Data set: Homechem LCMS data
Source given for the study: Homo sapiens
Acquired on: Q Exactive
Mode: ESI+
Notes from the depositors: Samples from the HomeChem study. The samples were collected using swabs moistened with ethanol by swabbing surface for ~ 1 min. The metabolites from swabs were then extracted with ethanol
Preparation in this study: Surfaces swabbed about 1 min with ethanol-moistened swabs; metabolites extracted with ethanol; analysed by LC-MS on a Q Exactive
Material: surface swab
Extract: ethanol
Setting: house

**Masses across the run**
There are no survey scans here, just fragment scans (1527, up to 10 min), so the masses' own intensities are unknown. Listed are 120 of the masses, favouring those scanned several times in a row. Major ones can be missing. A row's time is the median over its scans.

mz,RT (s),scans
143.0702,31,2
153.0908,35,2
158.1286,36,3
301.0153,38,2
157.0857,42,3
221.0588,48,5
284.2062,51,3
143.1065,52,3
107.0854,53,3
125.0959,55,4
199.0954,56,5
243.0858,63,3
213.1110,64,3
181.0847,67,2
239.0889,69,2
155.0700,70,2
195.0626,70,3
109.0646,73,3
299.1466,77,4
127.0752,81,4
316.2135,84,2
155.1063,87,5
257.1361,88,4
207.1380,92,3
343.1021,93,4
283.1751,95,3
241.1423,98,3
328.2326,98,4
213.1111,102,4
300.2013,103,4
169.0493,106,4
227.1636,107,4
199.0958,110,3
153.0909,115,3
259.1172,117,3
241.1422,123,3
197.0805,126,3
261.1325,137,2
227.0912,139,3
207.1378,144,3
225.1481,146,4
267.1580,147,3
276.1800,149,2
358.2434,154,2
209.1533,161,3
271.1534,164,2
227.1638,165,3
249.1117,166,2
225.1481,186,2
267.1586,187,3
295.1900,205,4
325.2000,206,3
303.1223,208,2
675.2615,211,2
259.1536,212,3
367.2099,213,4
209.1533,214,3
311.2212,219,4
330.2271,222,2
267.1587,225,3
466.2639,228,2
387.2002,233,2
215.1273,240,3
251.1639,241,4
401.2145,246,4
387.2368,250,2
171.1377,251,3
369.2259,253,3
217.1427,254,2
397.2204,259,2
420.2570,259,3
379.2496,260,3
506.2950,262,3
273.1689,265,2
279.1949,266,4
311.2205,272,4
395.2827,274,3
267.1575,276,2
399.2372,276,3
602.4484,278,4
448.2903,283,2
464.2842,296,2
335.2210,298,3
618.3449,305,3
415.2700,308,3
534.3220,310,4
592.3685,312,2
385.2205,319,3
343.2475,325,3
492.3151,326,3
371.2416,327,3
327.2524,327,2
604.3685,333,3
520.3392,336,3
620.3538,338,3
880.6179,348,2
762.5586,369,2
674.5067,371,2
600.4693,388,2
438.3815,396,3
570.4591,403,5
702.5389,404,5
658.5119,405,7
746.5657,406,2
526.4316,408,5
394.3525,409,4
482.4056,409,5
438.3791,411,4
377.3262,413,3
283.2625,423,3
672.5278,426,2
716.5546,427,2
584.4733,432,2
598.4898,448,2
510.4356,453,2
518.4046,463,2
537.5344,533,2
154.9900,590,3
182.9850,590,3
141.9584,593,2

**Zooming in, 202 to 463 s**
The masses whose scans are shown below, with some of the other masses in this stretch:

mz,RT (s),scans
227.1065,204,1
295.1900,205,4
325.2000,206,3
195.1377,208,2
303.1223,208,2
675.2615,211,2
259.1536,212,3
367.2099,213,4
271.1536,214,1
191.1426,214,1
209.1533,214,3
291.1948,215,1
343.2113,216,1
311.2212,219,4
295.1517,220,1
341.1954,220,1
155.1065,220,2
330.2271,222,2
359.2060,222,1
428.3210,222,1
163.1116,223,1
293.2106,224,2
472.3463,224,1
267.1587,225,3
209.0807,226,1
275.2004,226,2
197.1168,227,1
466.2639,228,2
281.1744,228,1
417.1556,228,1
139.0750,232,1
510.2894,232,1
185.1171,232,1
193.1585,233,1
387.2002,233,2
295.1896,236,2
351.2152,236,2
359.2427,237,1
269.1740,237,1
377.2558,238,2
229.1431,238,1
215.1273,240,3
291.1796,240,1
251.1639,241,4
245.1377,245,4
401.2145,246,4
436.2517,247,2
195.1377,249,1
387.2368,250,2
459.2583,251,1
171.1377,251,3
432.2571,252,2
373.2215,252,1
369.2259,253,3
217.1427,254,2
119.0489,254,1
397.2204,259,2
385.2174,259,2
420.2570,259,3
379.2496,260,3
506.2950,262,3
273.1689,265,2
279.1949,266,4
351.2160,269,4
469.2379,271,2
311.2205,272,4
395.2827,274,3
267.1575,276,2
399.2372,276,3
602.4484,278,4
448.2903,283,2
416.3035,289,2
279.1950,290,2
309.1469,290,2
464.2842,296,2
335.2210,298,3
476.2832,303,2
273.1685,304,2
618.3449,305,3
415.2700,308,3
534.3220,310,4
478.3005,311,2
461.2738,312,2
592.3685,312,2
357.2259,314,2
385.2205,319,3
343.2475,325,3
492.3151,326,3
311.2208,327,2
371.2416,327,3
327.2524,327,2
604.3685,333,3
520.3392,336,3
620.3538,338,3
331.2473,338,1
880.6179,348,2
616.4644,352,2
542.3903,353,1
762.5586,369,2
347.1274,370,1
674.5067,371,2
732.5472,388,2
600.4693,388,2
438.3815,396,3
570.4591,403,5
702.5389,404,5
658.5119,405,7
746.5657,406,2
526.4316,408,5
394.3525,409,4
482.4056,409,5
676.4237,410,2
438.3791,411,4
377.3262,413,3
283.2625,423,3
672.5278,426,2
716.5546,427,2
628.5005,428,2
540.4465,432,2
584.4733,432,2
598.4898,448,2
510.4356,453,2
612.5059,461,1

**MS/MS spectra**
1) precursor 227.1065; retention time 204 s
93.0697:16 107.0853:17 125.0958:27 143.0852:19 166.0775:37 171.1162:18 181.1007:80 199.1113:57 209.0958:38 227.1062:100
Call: The ion is C15H15O2+.
Assigned peaks:
m/z 93.0697 C7H9+
m/z 107.0853 C8H11+
m/z 143.0852 C11H11+ (loss of C4H4O2)
m/z 166.0775 C13H10+•
m/z 171.1162 C13H15+ (loss of C2O2)
m/z 181.1007 C14H13+ (loss of CH2O2)
m/z 199.1113 C14H15O+ (loss of CO)
m/z 209.0958 C15H13O+ (loss of H2O)
m/z 227.1062 C15H15O2+ (precursor)

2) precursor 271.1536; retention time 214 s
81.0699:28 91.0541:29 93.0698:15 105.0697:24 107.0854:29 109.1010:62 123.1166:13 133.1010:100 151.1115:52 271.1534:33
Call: The ion is C14H23O5+.
Assigned peaks:
m/z 81.0699 C6H9+
m/z 91.0541 C7H7+
m/z 93.0698 C7H9+
m/z 105.0697 C8H9+
m/z 107.0854 C8H11+
m/z 109.1010 C8H13+
m/z 123.1166 C9H15+
m/z 133.1010 C10H13+
m/z 151.1115 C10H15O+
m/z 271.1534 C14H23O5+ (precursor)

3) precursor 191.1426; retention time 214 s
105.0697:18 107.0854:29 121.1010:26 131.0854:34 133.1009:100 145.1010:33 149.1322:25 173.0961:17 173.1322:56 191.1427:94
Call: The ion is C13H19O+.
Assigned peaks:
m/z 105.0697 C8H9+ (loss of C5H10O)
m/z 107.0854 C8H11+ (loss of C5H8O)
m/z 121.1010 C9H13+ (loss of C4H6O)
m/z 131.0854 C10H11+ (loss of C3H8O)
m/z 133.1009 C10H13+ (loss of C3H6O)
m/z 145.1010 C11H13+ (loss of C2H6O)
m/z 149.1322 C11H17+ (loss of C2H2O)
m/z 173.1322 C13H17+ (loss of H2O)
m/z 191.1427 C13H19O+ (precursor)

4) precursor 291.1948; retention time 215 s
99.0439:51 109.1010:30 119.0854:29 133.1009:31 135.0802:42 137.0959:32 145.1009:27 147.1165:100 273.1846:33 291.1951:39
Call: C18H27O3+; most likely C18H26O3 as [M+H]+. No structure assigned.
Assigned peaks:
m/z 99.0439 C5H7O2+
m/z 109.1010 C8H13+
m/z 119.0854 C9H11+
m/z 133.1009 C10H13+
m/z 137.0959 C9H13O+
m/z 145.1009 C11H13+
m/z 147.1165 C11H15+
m/z 273.1846 C18H25O2+ (loss of H2O)
m/z 291.1951 C18H27O3+ (precursor)

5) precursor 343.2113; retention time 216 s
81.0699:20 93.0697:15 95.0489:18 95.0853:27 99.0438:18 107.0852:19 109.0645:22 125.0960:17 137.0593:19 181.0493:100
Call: The ion is C18H31O6+. Another ion of the same compound would help confirm this.
Assigned peaks:
m/z 81.0699 C6H9+
m/z 93.0697 C7H9+
m/z 95.0489 C6H7O+
m/z 95.0853 C7H11+
m/z 99.0438 C5H7O2+
m/z 107.0852 C8H11+
m/z 109.0645 C7H9O+
m/z 137.0593 C8H9O2+
m/z 181.0493 C9H9O4+

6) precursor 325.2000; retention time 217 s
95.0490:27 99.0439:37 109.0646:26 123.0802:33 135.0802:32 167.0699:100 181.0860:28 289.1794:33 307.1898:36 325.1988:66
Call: The ion is C18H29O5+.
Assigned peaks:
m/z 95.0490 C6H7O+
m/z 99.0439 C5H7O2+
m/z 109.0646 C7H9O+
m/z 123.0802 C8H11O+
m/z 167.0699 C9H11O3+
m/z 181.0860 C10H13O3+
m/z 289.1794 C18H25O3+ (loss of 2 H2O)
m/z 307.1898 C18H27O4+ (loss of H2O)
m/z 325.1988 C18H29O5+ (precursor)

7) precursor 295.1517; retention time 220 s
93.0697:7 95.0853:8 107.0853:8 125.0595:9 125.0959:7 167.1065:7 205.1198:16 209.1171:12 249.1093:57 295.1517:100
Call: The ion is C14H24NaO5+. Another ion of the same compound would help confirm this.
Assigned peaks:
m/z 93.0697 C7H9+
m/z 95.0853 C7H11+
m/z 107.0853 C8H11+
m/z 125.0595 C7H9O2+
m/z 167.1065 C10H15O2+
m/z 205.1198 C11H18NaO2+ (loss of C3H6O3)
m/z 209.1171 C12H17O3+
m/z 249.1093 C12H18NaO4+ (loss of C2H6O)
m/z 295.1517 C14H24NaO5+ (precursor)

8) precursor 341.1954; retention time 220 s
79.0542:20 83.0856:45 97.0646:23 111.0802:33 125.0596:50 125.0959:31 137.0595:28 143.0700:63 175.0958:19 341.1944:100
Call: The ion is C18H29O6+.
Assigned peaks:
m/z 79.0542 C6H7+
m/z 83.0856 C6H11+
m/z 97.0646 C6H9O+
m/z 111.0802 C7H11O+
m/z 125.0596 C7H9O2+
m/z 137.0595 C8H9O2+
m/z 143.0700 C7H11O3+
m/z 175.0958 C8H15O4+
m/z 341.1944 C18H29O6+ (precursor)

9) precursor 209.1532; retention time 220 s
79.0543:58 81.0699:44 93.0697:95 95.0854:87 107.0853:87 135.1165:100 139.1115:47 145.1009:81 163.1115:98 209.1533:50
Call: The ion is C13H21O2+.
Assigned peaks:
m/z 79.0543 C6H7+
m/z 81.0699 C6H9+
m/z 93.0697 C7H9+
m/z 95.0854 C7H11+
m/z 107.0853 C8H11+
m/z 135.1165 C10H15+ (loss of C3H6O2)
m/z 139.1115 C9H15O+ (loss of C4H6O)
m/z 145.1009 C11H13+
m/z 163.1115 C11H15O+ (loss of C2H6O)
m/z 209.1533 C13H21O2+ (precursor)

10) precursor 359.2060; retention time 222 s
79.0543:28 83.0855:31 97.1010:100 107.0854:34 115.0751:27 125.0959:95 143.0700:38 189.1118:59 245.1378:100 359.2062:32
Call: Tentative composition C18H31O7+. Another ion of the same compound would help confirm this.
Assigned peaks:
m/z 79.0543 C6H7+
m/z 83.0855 C6H11+
m/z 97.1010 C7H13+
m/z 107.0854 C8H11+
m/z 115.0751 C6H11O2+
m/z 143.0700 C7H11O3+
m/z 189.1118 C9H17O4+
m/z 245.1378 C12H21O5+
m/z 359.2062 C18H31O7+ (precursor)

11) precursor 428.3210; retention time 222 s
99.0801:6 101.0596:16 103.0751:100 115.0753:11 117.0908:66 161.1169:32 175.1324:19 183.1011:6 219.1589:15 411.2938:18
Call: C20H46NO8+; most likely C20H42O8 as [M+NH4]+. No structure assigned.
Assigned peaks:
m/z 99.0801 C6H11O+
m/z 101.0596 C5H9O2+
m/z 103.0751 C5H11O2+
m/z 115.0753 C6H11O2+
m/z 117.0908 C6H13O2+
m/z 161.1169 C8H17O3+
m/z 175.1324 C9H19O3+
m/z 183.1011 C10H15O3+
m/z 219.1589 C11H23O4+
m/z 411.2938 C20H43O8+ (loss of NH3)

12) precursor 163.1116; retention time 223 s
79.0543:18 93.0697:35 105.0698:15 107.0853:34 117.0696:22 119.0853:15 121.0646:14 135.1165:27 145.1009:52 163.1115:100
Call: The ion is C11H15O+.
Assigned peaks:
m/z 79.0543 C6H7+ (loss of C5H8O)
m/z 93.0697 C7H9+ (loss of C4H6O)
m/z 105.0698 C8H9+ (loss of C3H6O)
m/z 107.0853 C8H11+ (loss of C3H4O)
m/z 117.0696 C9H9+ (loss of C2H6O)
m/z 119.0853 C9H11+ (loss of C2H4O)
m/z 121.0646 C8H9O+ (loss of C3H6)
m/z 135.1165 C10H15+ (loss of CO)
m/z 145.1009 C11H13+ (loss of H2O)
m/z 163.1115 C11H15O+ (precursor)

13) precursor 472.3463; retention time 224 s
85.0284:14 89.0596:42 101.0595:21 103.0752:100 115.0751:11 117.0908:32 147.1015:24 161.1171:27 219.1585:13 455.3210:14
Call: C22H50NO9+; most likely C22H46O9 as [M+NH4]+. No structure assigned. Class: Organooxygen compounds.
Ranked candidates for C22H46O9 [M+NH4]+:
OCCCOCCCOCCCOCCCOCCCOCCCOCCOCCO (in silico): 9%
CC(CO)OCC(C)OCC(C)OCC(C)OCC(C)OCC(C)OCCOCCO (in silico): 3%
none of these: 88%
Assigned peaks:
m/z 85.0284 C4H5O2+
m/z 89.0596 C4H9O2+
m/z 101.0595 C5H9O2+
m/z 103.0752 C5H11O2+
m/z 115.0751 C6H11O2+
m/z 117.0908 C6H13O2+
m/z 147.1015 C7H15O3+
m/z 161.1171 C8H17O3+
m/z 219.1585 C11H23O4+
m/z 455.3210 C22H47O9+ (loss of NH3)

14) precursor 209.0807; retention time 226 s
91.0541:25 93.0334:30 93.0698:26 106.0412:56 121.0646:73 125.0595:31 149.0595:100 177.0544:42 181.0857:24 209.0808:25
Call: The ion is C11H13O4+.
Assigned peaks:
m/z 91.0541 C7H7+
m/z 93.0334 C6H5O+
m/z 93.0698 C7H9+
m/z 106.0412 C7H6O+•
m/z 121.0646 C8H9O+ (loss of C3H4O3)
m/z 125.0595 C7H9O2+ (loss of C4H4O2)
m/z 149.0595 C9H9O2+ (loss of C2H4O2)
m/z 177.0544 C10H9O3+ (loss of CH4O)
m/z 181.0857 C10H13O3+ (loss of CO)
m/z 209.0808 C11H13O4+ (precursor)

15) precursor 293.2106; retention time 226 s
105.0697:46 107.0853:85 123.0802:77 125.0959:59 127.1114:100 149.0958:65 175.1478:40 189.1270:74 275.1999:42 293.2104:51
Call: The ion is C18H29O3+. Possibly formed in the source.
Assigned peaks:
m/z 105.0697 C8H9+
m/z 107.0853 C8H11+
m/z 123.0802 C8H11O+
m/z 127.1114 C8H15O+
m/z 149.0958 C10H13O+
m/z 175.1478 C13H19+
m/z 189.1270 C13H17O+
m/z 275.1999 C18H27O2+ (loss of H2O)
m/z 293.2104 C18H29O3+ (precursor)

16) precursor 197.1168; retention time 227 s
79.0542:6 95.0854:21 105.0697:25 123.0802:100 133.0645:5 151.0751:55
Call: The ion is C11H17O3+.
Assigned peaks:
m/z 79.0542 C6H7+
m/z 95.0854 C7H11+
m/z 105.0697 C8H9+ (loss of C3H8O3)
m/z 123.0802 C8H11O+ (loss of C3H6O2)
m/z 133.0645 C9H9O+
m/z 151.0751 C9H11O2+ (loss of C2H6O)

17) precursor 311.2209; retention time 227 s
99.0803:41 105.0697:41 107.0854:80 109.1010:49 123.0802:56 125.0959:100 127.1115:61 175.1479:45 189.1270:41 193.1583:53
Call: The ion is C18H31O4+.
Assigned peaks:
m/z 99.0803 C6H11O+
m/z 105.0697 C8H9+
m/z 107.0854 C8H11+
m/z 109.1010 C8H13+
m/z 123.0802 C8H11O+
m/z 127.1115 C8H15O+
m/z 175.1479 C13H19+
m/z 193.1583 C13H21O+

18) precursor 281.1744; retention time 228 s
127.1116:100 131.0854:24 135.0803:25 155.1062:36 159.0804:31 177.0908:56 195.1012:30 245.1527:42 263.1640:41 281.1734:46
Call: The ion is C16H25O4+.
Assigned peaks:
m/z 127.1116 C8H15O+
m/z 131.0854 C10H11+
m/z 155.1062 C9H15O2+
m/z 177.0908 C11H13O2+
m/z 195.1012 C11H15O3+ (loss of C5H10O)
m/z 245.1527 C16H21O2+ (loss of 2 H2O)
m/z 263.1640 C16H23O3+ (loss of H2O)
m/z 281.1734 C16H25O4+ (precursor)

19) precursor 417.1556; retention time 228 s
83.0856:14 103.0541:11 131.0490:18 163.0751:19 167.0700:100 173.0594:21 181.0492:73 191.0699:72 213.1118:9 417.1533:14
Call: The ion is C22H25O8+. Class: Furanoid lignans.
Assigned peaks:
m/z 83.0856 C6H11+
m/z 103.0541 C8H7+
m/z 131.0490 C9H7O+
m/z 163.0751 C10H11O2+
m/z 167.0700 C9H11O3+
m/z 173.0594 C11H9O2+
m/z 181.0492 C9H9O4+
m/z 191.0699 C11H11O3+
m/z 213.1118 C11H17O4+
m/z 417.1533 C22H25O8+ (precursor)

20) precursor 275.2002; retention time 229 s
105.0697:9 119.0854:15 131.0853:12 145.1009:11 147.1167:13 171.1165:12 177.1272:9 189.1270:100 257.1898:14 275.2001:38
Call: The ion is C18H27O2+.
Assigned peaks:
m/z 105.0697 C8H9+
m/z 119.0854 C9H11+
m/z 131.0853 C10H11+
m/z 145.1009 C11H13+
m/z 147.1167 C11H15+
m/z 171.1165 C13H15+
m/z 177.1272 C12H17O+ (loss of C6H10O)
m/z 189.1270 C13H17O+ (loss of C5H10O)
m/z 257.1898 C18H25O+ (loss of H2O)
m/z 275.2001 C18H27O2+ (precursor)

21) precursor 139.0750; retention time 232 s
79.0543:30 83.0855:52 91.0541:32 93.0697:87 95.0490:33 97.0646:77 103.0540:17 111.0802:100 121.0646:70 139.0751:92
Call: The ion is C8H11O2+.
Assigned peaks:
m/z 79.0543 C6H7+ (loss of C2H4O2)
m/z 83.0855 C6H11+ (loss of C2O2)
m/z 91.0541 C7H7+ (loss of CH4O2)
m/z 93.0697 C7H9+ (loss of CH2O2)
m/z 95.0490 C6H7O+ (loss of C2H4O)
m/z 97.0646 C6H9O+ (loss of C2H2O)
m/z 103.0540 C8H7+ (loss of 2 H2O)
m/z 111.0802 C7H11O+ (loss of CO)
m/z 121.0646 C8H9O+ (loss of H2O)
m/z 139.0751 C8H11O2+ (precursor)

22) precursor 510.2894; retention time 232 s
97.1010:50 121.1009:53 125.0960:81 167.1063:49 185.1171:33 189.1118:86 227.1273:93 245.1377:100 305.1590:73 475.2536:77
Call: C23H44NO11+; most likely C23H40O11 as [M+NH4]+. No structure assigned.
Assigned peaks:
m/z 97.1010 C7H13+
m/z 121.1009 C9H13+
m/z 167.1063 C10H15O2+
m/z 185.1171 C10H17O3+
m/z 189.1118 C9H17O4+
m/z 227.1273 C12H19O4+
m/z 245.1377 C12H21O5+
m/z 305.1590 C14H25O7+
m/z 475.2536 C23H39O10+ (loss of H2O + NH3)

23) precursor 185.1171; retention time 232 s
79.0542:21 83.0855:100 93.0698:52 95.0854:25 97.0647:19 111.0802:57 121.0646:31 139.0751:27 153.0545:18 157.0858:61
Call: The ion is C10H17O3+. Possibly formed in the source.
Assigned peaks:
m/z 79.0542 C6H7+
m/z 83.0855 C6H11+
m/z 93.0698 C7H9+ (loss of C3H8O3)
m/z 95.0854 C7H11+ (loss of C3H6O3)
m/z 97.0647 C6H9O+ (loss of C4H8O2)
m/z 111.0802 C7H11O+ (loss of C3H6O2)
m/z 121.0646 C8H9O+
m/z 139.0751 C8H11O2+ (loss of C2H6O)
m/z 157.0858 C8H13O3+ (loss of C2H4)

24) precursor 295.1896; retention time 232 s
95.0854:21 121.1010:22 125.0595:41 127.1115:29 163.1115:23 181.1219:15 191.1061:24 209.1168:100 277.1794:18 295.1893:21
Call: C17H27O4+; most likely C17H26O4 as [M+H]+. No structure assigned.
Assigned peaks:
m/z 95.0854 C7H11+
m/z 121.1010 C9H13+
m/z 125.0595 C7H9O2+
m/z 127.1115 C8H15O+
m/z 163.1115 C11H15O+
m/z 181.1219 C11H17O2+
m/z 191.1061 C12H15O2+
m/z 209.1168 C12H17O3+ (loss of C5H10O)
m/z 277.1794 C17H25O3+ (loss of H2O)
m/z 295.1893 C17H27O4+ (precursor)

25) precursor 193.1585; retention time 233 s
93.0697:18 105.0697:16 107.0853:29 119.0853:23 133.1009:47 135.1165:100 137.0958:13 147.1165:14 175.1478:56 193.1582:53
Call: C13H21O+; most likely C13H20O as [M+H]+. No structure assigned.
Ranked candidates for C13H20O [M+H]+:
Ionone, CC(=O)C=CC1C(C)=CCCC1(C)C: 10%
1-(3-methyl-6-prop-1-en-2-ylcyclohex-2-en-1-yl)propan-2-one, C=C(C)C1CCC(C)=CC1CC(C)=O: 5%
pseudoionone, CC(=O)C=CC=C(C)CCC=C(C)C: 4%
none of these: 81%
Assigned peaks:
m/z 93.0697 C7H9+
m/z 105.0697 C8H9+ (loss of C5H12O)
m/z 107.0853 C8H11+ (loss of C5H10O)
m/z 119.0853 C9H11+ (loss of C4H10O)
m/z 133.1009 C10H13+ (loss of C3H8O)
m/z 135.1165 C10H15+ (loss of C3H6O)
m/z 137.0958 C9H13O+ (loss of C4H8)
m/z 147.1165 C11H15+ (loss of C2H6O)
m/z 175.1478 C13H19+ (loss of H2O)
m/z 193.1582 C13H21O+ (precursor)

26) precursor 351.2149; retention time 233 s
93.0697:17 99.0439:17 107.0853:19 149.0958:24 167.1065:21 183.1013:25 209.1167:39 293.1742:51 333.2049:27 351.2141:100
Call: The ion is C20H31O5+.
Assigned peaks:
m/z 93.0697 C7H9+
m/z 99.0439 C5H7O2+
m/z 107.0853 C8H11+
m/z 149.0958 C10H13O+
m/z 167.1065 C10H15O2+
m/z 183.1013 C10H15O3+
m/z 209.1167 C12H17O3+
m/z 293.1742 C17H25O4+ (loss of C3H6O)
m/z 333.2049 C20H29O4+ (loss of H2O)
m/z 351.2141 C20H31O5+ (precursor)

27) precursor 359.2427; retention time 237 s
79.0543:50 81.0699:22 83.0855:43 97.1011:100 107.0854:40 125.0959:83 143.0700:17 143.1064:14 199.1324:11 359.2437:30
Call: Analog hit: Dibutyl nonanedioate | CCCCOC(=O)CCCCCCCC(=O)OCCCC | [M+H]+ | delta +58.0055 | +C2H2O2. 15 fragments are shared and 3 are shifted. So [M+H]+ of C19H34O6. The scaffold is a hypothesis.
Assigned peaks:
m/z 79.0543 C6H7+
m/z 81.0699 C6H9+
m/z 83.0855 C6H11+
m/z 97.1011 C7H13+
m/z 107.0854 C8H11+
m/z 143.0700 C7H11O3+
m/z 143.1064 C8H15O2+
m/z 359.2437 C19H35O6+ (precursor)

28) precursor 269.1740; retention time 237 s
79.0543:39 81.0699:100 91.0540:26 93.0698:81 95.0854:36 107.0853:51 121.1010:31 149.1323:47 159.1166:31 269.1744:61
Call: Level 3: related to the [M+H-H2O]+ ion of Dodecanedioic acid, O=C(O)CCCCCCCCCCC(=O)O, with +C3H4O (+56.0262 Da). (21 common, 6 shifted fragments) Ion formula C15H25O4+. The scaffold is a hypothesis.
Assigned peaks:
m/z 79.0543 C6H7+
m/z 81.0699 C6H9+
m/z 91.0540 C7H7+
m/z 93.0698 C7H9+
m/z 95.0854 C7H11+
m/z 107.0853 C8H11+
m/z 121.1010 C9H13+
m/z 149.1323 C11H17+
m/z 159.1166 C12H15+
m/z 269.1744 C15H25O4+ (precursor)

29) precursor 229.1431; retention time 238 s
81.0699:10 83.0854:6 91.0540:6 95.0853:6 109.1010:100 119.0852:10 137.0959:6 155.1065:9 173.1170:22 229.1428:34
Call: C12H21O4+; most likely C12H20O4 as [M+H]+. No structure assigned.
Assigned peaks:
m/z 81.0699 C6H9+
m/z 83.0854 C6H11+
m/z 91.0540 C7H7+
m/z 95.0853 C7H11+
m/z 109.1010 C8H13+
m/z 119.0852 C9H11+
m/z 137.0959 C9H13O+ (loss of C3H8O3)
m/z 155.1065 C9H15O2+ (loss of C3H6O2)
m/z 173.1170 C9H17O3+ (loss of C3H4O)
m/z 229.1428 C12H21O4+ (precursor)

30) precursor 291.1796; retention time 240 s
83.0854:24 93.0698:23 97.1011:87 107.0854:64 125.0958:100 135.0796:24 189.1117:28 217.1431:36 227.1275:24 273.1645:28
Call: C14H27O6+; most likely C14H26O6 as [M+H]+. No structure assigned.
Assigned peaks:
m/z 83.0854 C6H11+
m/z 93.0698 C7H9+
m/z 97.1011 C7H13+
m/z 107.0854 C8H11+
m/z 189.1117 C9H17O4+
m/z 217.1431 C11H21O4+ (loss of C3H6O2)
m/z 227.1275 C12H19O4+

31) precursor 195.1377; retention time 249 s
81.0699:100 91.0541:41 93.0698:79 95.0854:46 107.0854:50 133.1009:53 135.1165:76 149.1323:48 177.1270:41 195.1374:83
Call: The ion is C12H19O2+.
Assigned peaks:
m/z 81.0699 C6H9+
m/z 91.0541 C7H7+
m/z 93.0698 C7H9+
m/z 95.0854 C7H11+
m/z 107.0854 C8H11+ (loss of C4H8O2)
m/z 133.1009 C10H13+ (loss of C2H6O2)
m/z 135.1165 C10H15+ (loss of C2H4O2)
m/z 149.1323 C11H17+ (loss of CH2O2)
m/z 177.1270 C12H17O+ (loss of H2O)
m/z 195.1374 C12H19O2+ (precursor)

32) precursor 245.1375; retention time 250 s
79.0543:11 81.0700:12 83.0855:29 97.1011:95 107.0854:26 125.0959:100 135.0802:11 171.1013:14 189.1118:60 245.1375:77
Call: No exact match. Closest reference: Diethyl 2-methyl-3-oxosuccinate, CCOC(=O)C(=O)C(C)C(=O)OCC ([M+H]+ 203.0914), shifted by +42.0470 (+C3H6). (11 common, 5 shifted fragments) Ion C12H21O5+, neutral C12H20O5. Treat the relationship as a lead only.
Assigned peaks:
m/z 79.0543 C6H7+
m/z 81.0700 C6H9+
m/z 83.0855 C6H11+
m/z 97.1011 C7H13+
m/z 107.0854 C8H11+
m/z 171.1013 C9H15O3+ (loss of C3H6O2)
m/z 189.1118 C9H17O4+ (loss of C3H4O)
m/z 245.1375 C12H21O5+ (precursor)

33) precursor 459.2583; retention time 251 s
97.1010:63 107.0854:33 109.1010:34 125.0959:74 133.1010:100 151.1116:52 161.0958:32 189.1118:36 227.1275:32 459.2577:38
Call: Tentative composition C23H39O9+.
Assigned peaks:
m/z 97.1010 C7H13+
m/z 107.0854 C8H11+
m/z 109.1010 C8H13+
m/z 133.1010 C10H13+
m/z 151.1116 C10H15O+
m/z 161.0958 C11H13O+
m/z 189.1118 C9H17O4+
m/z 227.1275 C12H19O4+
m/z 459.2577 C23H39O9+ (precursor)

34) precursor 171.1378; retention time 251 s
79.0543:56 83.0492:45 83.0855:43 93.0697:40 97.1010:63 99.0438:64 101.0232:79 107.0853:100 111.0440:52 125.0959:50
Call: C10H19O2+; most likely C10H18O2 as [M+H]+. No structure assigned.
Assigned peaks:
m/z 79.0543 C6H7+
m/z 83.0492 C5H7O+ (loss of C5H12O)
m/z 83.0855 C6H11+ (loss of C4H8O2)
m/z 93.0697 C7H9+
m/z 97.1010 C7H13+ (loss of C3H6O2)
m/z 99.0438 C5H7O2+ (loss of C5H12)
m/z 107.0853 C8H11+

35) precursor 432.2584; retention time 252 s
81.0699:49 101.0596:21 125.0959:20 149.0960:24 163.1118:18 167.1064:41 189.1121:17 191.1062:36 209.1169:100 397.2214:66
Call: C21H38NO8+; most likely C21H34O8 as [M+NH4]+. No structure assigned.
Assigned peaks:
m/z 81.0699 C6H9+
m/z 101.0596 C5H9O2+
m/z 149.0960 C10H13O+
m/z 163.1118 C11H15O+
m/z 167.1064 C10H15O2+
m/z 189.1121 C9H17O4+
m/z 191.1062 C12H15O2+
m/z 209.1169 C12H17O3+
m/z 397.2214 C21H33O7+ (loss of H2O + NH3)

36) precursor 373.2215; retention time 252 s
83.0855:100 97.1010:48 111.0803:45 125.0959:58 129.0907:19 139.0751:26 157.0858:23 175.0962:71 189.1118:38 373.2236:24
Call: Tentative composition C19H33O7+. Another ion of the same compound would help confirm this.
Assigned peaks:
m/z 83.0855 C6H11+
m/z 97.1010 C7H13+
m/z 111.0803 C7H11O+
m/z 129.0907 C7H13O2+
m/z 139.0751 C8H11O2+
m/z 157.0858 C8H13O3+
m/z 175.0962 C8H15O4+
m/z 189.1118 C9H17O4+
m/z 373.2236 C19H33O7+ (precursor)

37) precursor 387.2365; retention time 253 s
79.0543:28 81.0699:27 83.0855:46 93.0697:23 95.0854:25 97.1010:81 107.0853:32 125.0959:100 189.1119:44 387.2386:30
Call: C20H35O7+; most likely C20H34O7 as [M+H]+. No structure assigned.
Ranked candidates for C20H34O7 [M+H]+:
CCOC(=O)CCCCCCCC(=O)OC(=O)CCCCCCCC(=O)O (in silico): 14%
none of these: 86%
Assigned peaks:
m/z 79.0543 C6H7+
m/z 81.0699 C6H9+
m/z 83.0855 C6H11+
m/z 93.0697 C7H9+
m/z 95.0854 C7H11+
m/z 97.1010 C7H13+
m/z 107.0853 C8H11+
m/z 189.1119 C9H17O4+
m/z 387.2386 C20H35O7+ (precursor)

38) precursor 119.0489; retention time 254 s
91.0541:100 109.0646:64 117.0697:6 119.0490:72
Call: The ion is C8H7O+.
Assigned peaks:
m/z 91.0541 C7H7+ (loss of CO)
m/z 119.0490 C8H7O+ (precursor)

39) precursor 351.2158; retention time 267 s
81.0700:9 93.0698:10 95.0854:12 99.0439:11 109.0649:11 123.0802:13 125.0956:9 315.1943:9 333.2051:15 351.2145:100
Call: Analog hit: FA 18:3;O2 | [M+H-H2O]+ | delta +58.0055 | +C2H2O2. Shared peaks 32, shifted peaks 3. Ion formula C20H31O5+. The formula is firmer than the structure.
Assigned peaks:
m/z 81.0700 C6H9+
m/z 93.0698 C7H9+
m/z 95.0854 C7H11+
m/z 109.0649 C7H9O+
m/z 123.0802 C8H11O+
m/z 333.2051 C20H29O4+ (loss of H2O)
m/z 351.2145 C20H31O5+ (precursor)

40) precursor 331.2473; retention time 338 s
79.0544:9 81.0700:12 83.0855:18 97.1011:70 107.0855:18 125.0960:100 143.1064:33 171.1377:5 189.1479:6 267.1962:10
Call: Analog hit: Dibutyl nonanedioate | CCCCOC(=O)CCCCCCCC(=O)OCCCC | [M+H]+ | delta +30.0106 | +CH2O. (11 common, 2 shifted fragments) Likely C18H34O5, observed as [M+H]+. The formula is firmer than the structure.
Assigned peaks:
m/z 79.0544 C6H7+
m/z 81.0700 C6H9+
m/z 83.0855 C6H11+
m/z 97.1011 C7H13+
m/z 107.0855 C8H11+
m/z 143.1064 C8H15O2+

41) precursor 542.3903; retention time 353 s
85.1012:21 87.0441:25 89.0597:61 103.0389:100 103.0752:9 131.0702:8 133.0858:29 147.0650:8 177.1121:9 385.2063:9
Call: C26H56NO10+; most likely C26H52O10 as [M+NH4]+. No structure assigned.
Assigned peaks:
m/z 85.1012 C6H13+
m/z 87.0441 C4H7O2+
m/z 89.0597 C4H9O2+
m/z 103.0389 C4H7O3+
m/z 103.0752 C5H11O2+
m/z 131.0702 C6H11O3+
m/z 133.0858 C6H13O3+
m/z 147.0650 C6H11O4+
m/z 177.1121 C8H17O4+
m/z 385.2063 C16H33O10+

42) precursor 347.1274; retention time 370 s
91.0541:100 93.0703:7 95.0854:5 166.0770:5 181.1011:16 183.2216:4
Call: Tentative composition C22H19O4+.
Assigned peaks:
m/z 91.0541 C7H7+
m/z 93.0703 C7H9+
m/z 95.0854 C7H11+
m/z 181.1011 C14H13+

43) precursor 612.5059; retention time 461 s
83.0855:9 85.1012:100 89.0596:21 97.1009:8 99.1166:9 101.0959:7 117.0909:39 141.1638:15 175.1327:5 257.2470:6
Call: C32H70NO9+; most likely C32H66O9 as [M+NH4]+. No structure assigned. Class: Organooxygen compounds.
Ranked candidates for C32H66O9 [M+NH4]+:
CCCCCCCCCCOCC(C)OCC(C)OCC(C)OCC(C)OCC(C)OCC(C)OCCOCCO (in silico): 20%
none of these: 80%
Assigned peaks:
m/z 83.0855 C6H11+
m/z 85.1012 C6H13+
m/z 97.1009 C7H13+
m/z 99.1166 C7H15+
m/z 101.0959 C6H13O+
m/z 117.0909 C6H13O2+
m/z 141.1638 C10H21+
m/z 175.1327 C9H19O3+
m/z 257.2470 C16H33O2+

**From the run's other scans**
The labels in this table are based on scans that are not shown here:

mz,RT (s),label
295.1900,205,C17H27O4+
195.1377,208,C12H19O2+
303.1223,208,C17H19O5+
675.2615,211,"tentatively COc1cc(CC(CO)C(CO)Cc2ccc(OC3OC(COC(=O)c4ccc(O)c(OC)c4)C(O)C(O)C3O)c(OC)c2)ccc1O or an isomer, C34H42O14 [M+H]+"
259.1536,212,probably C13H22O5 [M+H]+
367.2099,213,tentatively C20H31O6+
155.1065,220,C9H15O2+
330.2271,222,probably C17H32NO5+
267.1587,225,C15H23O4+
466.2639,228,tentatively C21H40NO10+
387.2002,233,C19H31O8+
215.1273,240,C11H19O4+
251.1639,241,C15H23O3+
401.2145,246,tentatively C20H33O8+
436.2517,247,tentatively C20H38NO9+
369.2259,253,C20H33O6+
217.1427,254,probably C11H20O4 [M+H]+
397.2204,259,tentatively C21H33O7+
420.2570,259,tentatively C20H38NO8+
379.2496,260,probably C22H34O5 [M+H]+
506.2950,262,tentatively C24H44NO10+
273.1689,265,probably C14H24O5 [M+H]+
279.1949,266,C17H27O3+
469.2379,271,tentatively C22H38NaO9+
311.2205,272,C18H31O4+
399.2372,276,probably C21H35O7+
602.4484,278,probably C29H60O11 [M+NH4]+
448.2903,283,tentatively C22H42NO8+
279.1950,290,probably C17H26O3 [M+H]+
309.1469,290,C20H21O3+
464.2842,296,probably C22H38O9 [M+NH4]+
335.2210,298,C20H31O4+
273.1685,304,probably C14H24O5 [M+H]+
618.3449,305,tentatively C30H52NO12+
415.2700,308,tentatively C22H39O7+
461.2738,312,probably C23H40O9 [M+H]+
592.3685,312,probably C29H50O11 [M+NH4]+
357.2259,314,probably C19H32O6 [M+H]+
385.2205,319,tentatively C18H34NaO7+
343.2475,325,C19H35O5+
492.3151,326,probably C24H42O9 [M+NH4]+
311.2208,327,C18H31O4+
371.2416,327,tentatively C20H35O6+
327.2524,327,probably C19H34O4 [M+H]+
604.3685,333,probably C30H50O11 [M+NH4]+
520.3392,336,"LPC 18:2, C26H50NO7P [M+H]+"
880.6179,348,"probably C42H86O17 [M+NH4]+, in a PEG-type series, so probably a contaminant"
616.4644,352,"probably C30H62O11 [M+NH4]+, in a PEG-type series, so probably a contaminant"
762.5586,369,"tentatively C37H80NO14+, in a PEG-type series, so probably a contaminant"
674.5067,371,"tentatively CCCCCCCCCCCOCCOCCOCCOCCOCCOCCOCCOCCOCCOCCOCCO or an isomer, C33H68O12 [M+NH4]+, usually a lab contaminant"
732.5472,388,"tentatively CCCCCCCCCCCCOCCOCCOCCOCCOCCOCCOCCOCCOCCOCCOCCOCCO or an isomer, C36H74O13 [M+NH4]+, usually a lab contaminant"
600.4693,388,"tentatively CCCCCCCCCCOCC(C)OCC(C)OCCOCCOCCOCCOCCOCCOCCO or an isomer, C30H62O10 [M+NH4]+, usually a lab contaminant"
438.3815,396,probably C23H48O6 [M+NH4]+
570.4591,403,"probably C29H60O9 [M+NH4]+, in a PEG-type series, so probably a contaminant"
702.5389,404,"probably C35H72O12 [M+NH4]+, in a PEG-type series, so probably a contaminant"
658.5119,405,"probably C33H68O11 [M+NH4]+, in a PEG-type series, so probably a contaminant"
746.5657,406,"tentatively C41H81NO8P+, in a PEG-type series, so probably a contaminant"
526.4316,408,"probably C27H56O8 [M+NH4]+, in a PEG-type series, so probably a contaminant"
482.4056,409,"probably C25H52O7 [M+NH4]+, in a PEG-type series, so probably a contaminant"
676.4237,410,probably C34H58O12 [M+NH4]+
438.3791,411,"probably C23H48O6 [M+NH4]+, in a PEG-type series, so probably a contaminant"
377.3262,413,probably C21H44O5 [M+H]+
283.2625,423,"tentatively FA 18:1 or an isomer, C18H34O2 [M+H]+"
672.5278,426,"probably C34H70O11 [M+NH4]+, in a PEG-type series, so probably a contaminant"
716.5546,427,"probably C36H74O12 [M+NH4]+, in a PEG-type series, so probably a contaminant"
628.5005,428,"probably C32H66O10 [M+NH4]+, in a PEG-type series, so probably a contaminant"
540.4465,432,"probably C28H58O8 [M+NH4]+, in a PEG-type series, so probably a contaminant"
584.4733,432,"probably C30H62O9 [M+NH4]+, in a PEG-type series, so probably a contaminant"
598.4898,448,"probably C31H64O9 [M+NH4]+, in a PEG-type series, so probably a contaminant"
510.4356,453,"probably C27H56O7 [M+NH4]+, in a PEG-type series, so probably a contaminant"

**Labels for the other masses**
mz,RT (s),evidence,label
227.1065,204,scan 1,C15H15O2+
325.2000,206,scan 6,C18H29O5+
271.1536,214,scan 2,C14H23O5+
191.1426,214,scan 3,C13H19O+
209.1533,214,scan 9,C13H21O2+
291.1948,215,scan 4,probably C18H26O3 [M+H]+
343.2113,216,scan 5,probably C18H31O6+
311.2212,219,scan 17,C18H31O4+
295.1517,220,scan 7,probably C14H24NaO5+
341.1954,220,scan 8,C18H29O6+
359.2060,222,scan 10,tentatively C18H31O7+
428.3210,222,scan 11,probably C20H42O8 [M+NH4]+
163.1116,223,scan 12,C11H15O+
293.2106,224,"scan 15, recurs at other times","C18H29O3+ (perhaps background, or a peak's tail)"
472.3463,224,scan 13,probably C22H46O9 [M+NH4]+
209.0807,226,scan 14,C11H13O4+
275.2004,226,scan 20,C18H27O2+
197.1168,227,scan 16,C11H17O3+
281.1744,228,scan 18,C16H25O4+
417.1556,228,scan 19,C22H25O8+
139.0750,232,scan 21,C8H11O2+
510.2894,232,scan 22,probably C23H40O11 [M+NH4]+
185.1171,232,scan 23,C10H17O3+
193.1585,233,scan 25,probably C13H20O [M+H]+
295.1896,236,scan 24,probably C17H26O4 [M+H]+
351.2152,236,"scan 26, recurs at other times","C20H31O5+ (perhaps background, or a peak's tail)"
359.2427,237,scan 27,probably C19H34O6 [M+H]+
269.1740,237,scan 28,C15H25O4+
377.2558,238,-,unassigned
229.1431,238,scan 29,probably C12H20O4 [M+H]+
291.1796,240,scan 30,probably C14H26O6 [M+H]+
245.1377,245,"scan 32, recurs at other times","probably C12H20O5 [M+H]+ (perhaps background, or a peak's tail)"
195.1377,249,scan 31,C12H19O2+
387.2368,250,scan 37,probably C20H34O7 [M+H]+
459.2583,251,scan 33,tentatively C23H39O9+
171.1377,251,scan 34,probably C10H18O2 [M+H]+
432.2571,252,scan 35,probably C21H34O8 [M+NH4]+
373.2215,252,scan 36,tentatively C19H33O7+
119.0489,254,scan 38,C8H7O+
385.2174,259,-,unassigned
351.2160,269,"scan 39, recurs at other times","C20H31O5+ (perhaps background, or a peak's tail)"
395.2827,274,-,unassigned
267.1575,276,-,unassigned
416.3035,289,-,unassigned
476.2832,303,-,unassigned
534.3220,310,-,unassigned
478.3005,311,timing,probably [M+NH4]+ of the molecule that gives 461.2738 (C23H40O9)
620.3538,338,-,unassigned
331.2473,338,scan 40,probably C18H34O5 [M+H]+
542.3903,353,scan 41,"probably C26H52O10 [M+NH4]+, in a PEG-type series, so probably a contaminant"
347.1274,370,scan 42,tentatively C22H19O4+
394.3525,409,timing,probably [M+NH4]+ of the molecule that gives 377.3262 (C21H44O5)
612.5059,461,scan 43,probably C32H66O9 [M+NH4]+

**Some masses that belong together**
- At 312 s, 2 masses probably come from one molecule, C23H40O9: 461.2738 [M+H]+ and 478.3005 [M+NH4]+.
- At 413 s, 2 masses probably come from one molecule, C21H44O5: 377.3262 [M+H]+ and 394.3525 [M+NH4]+.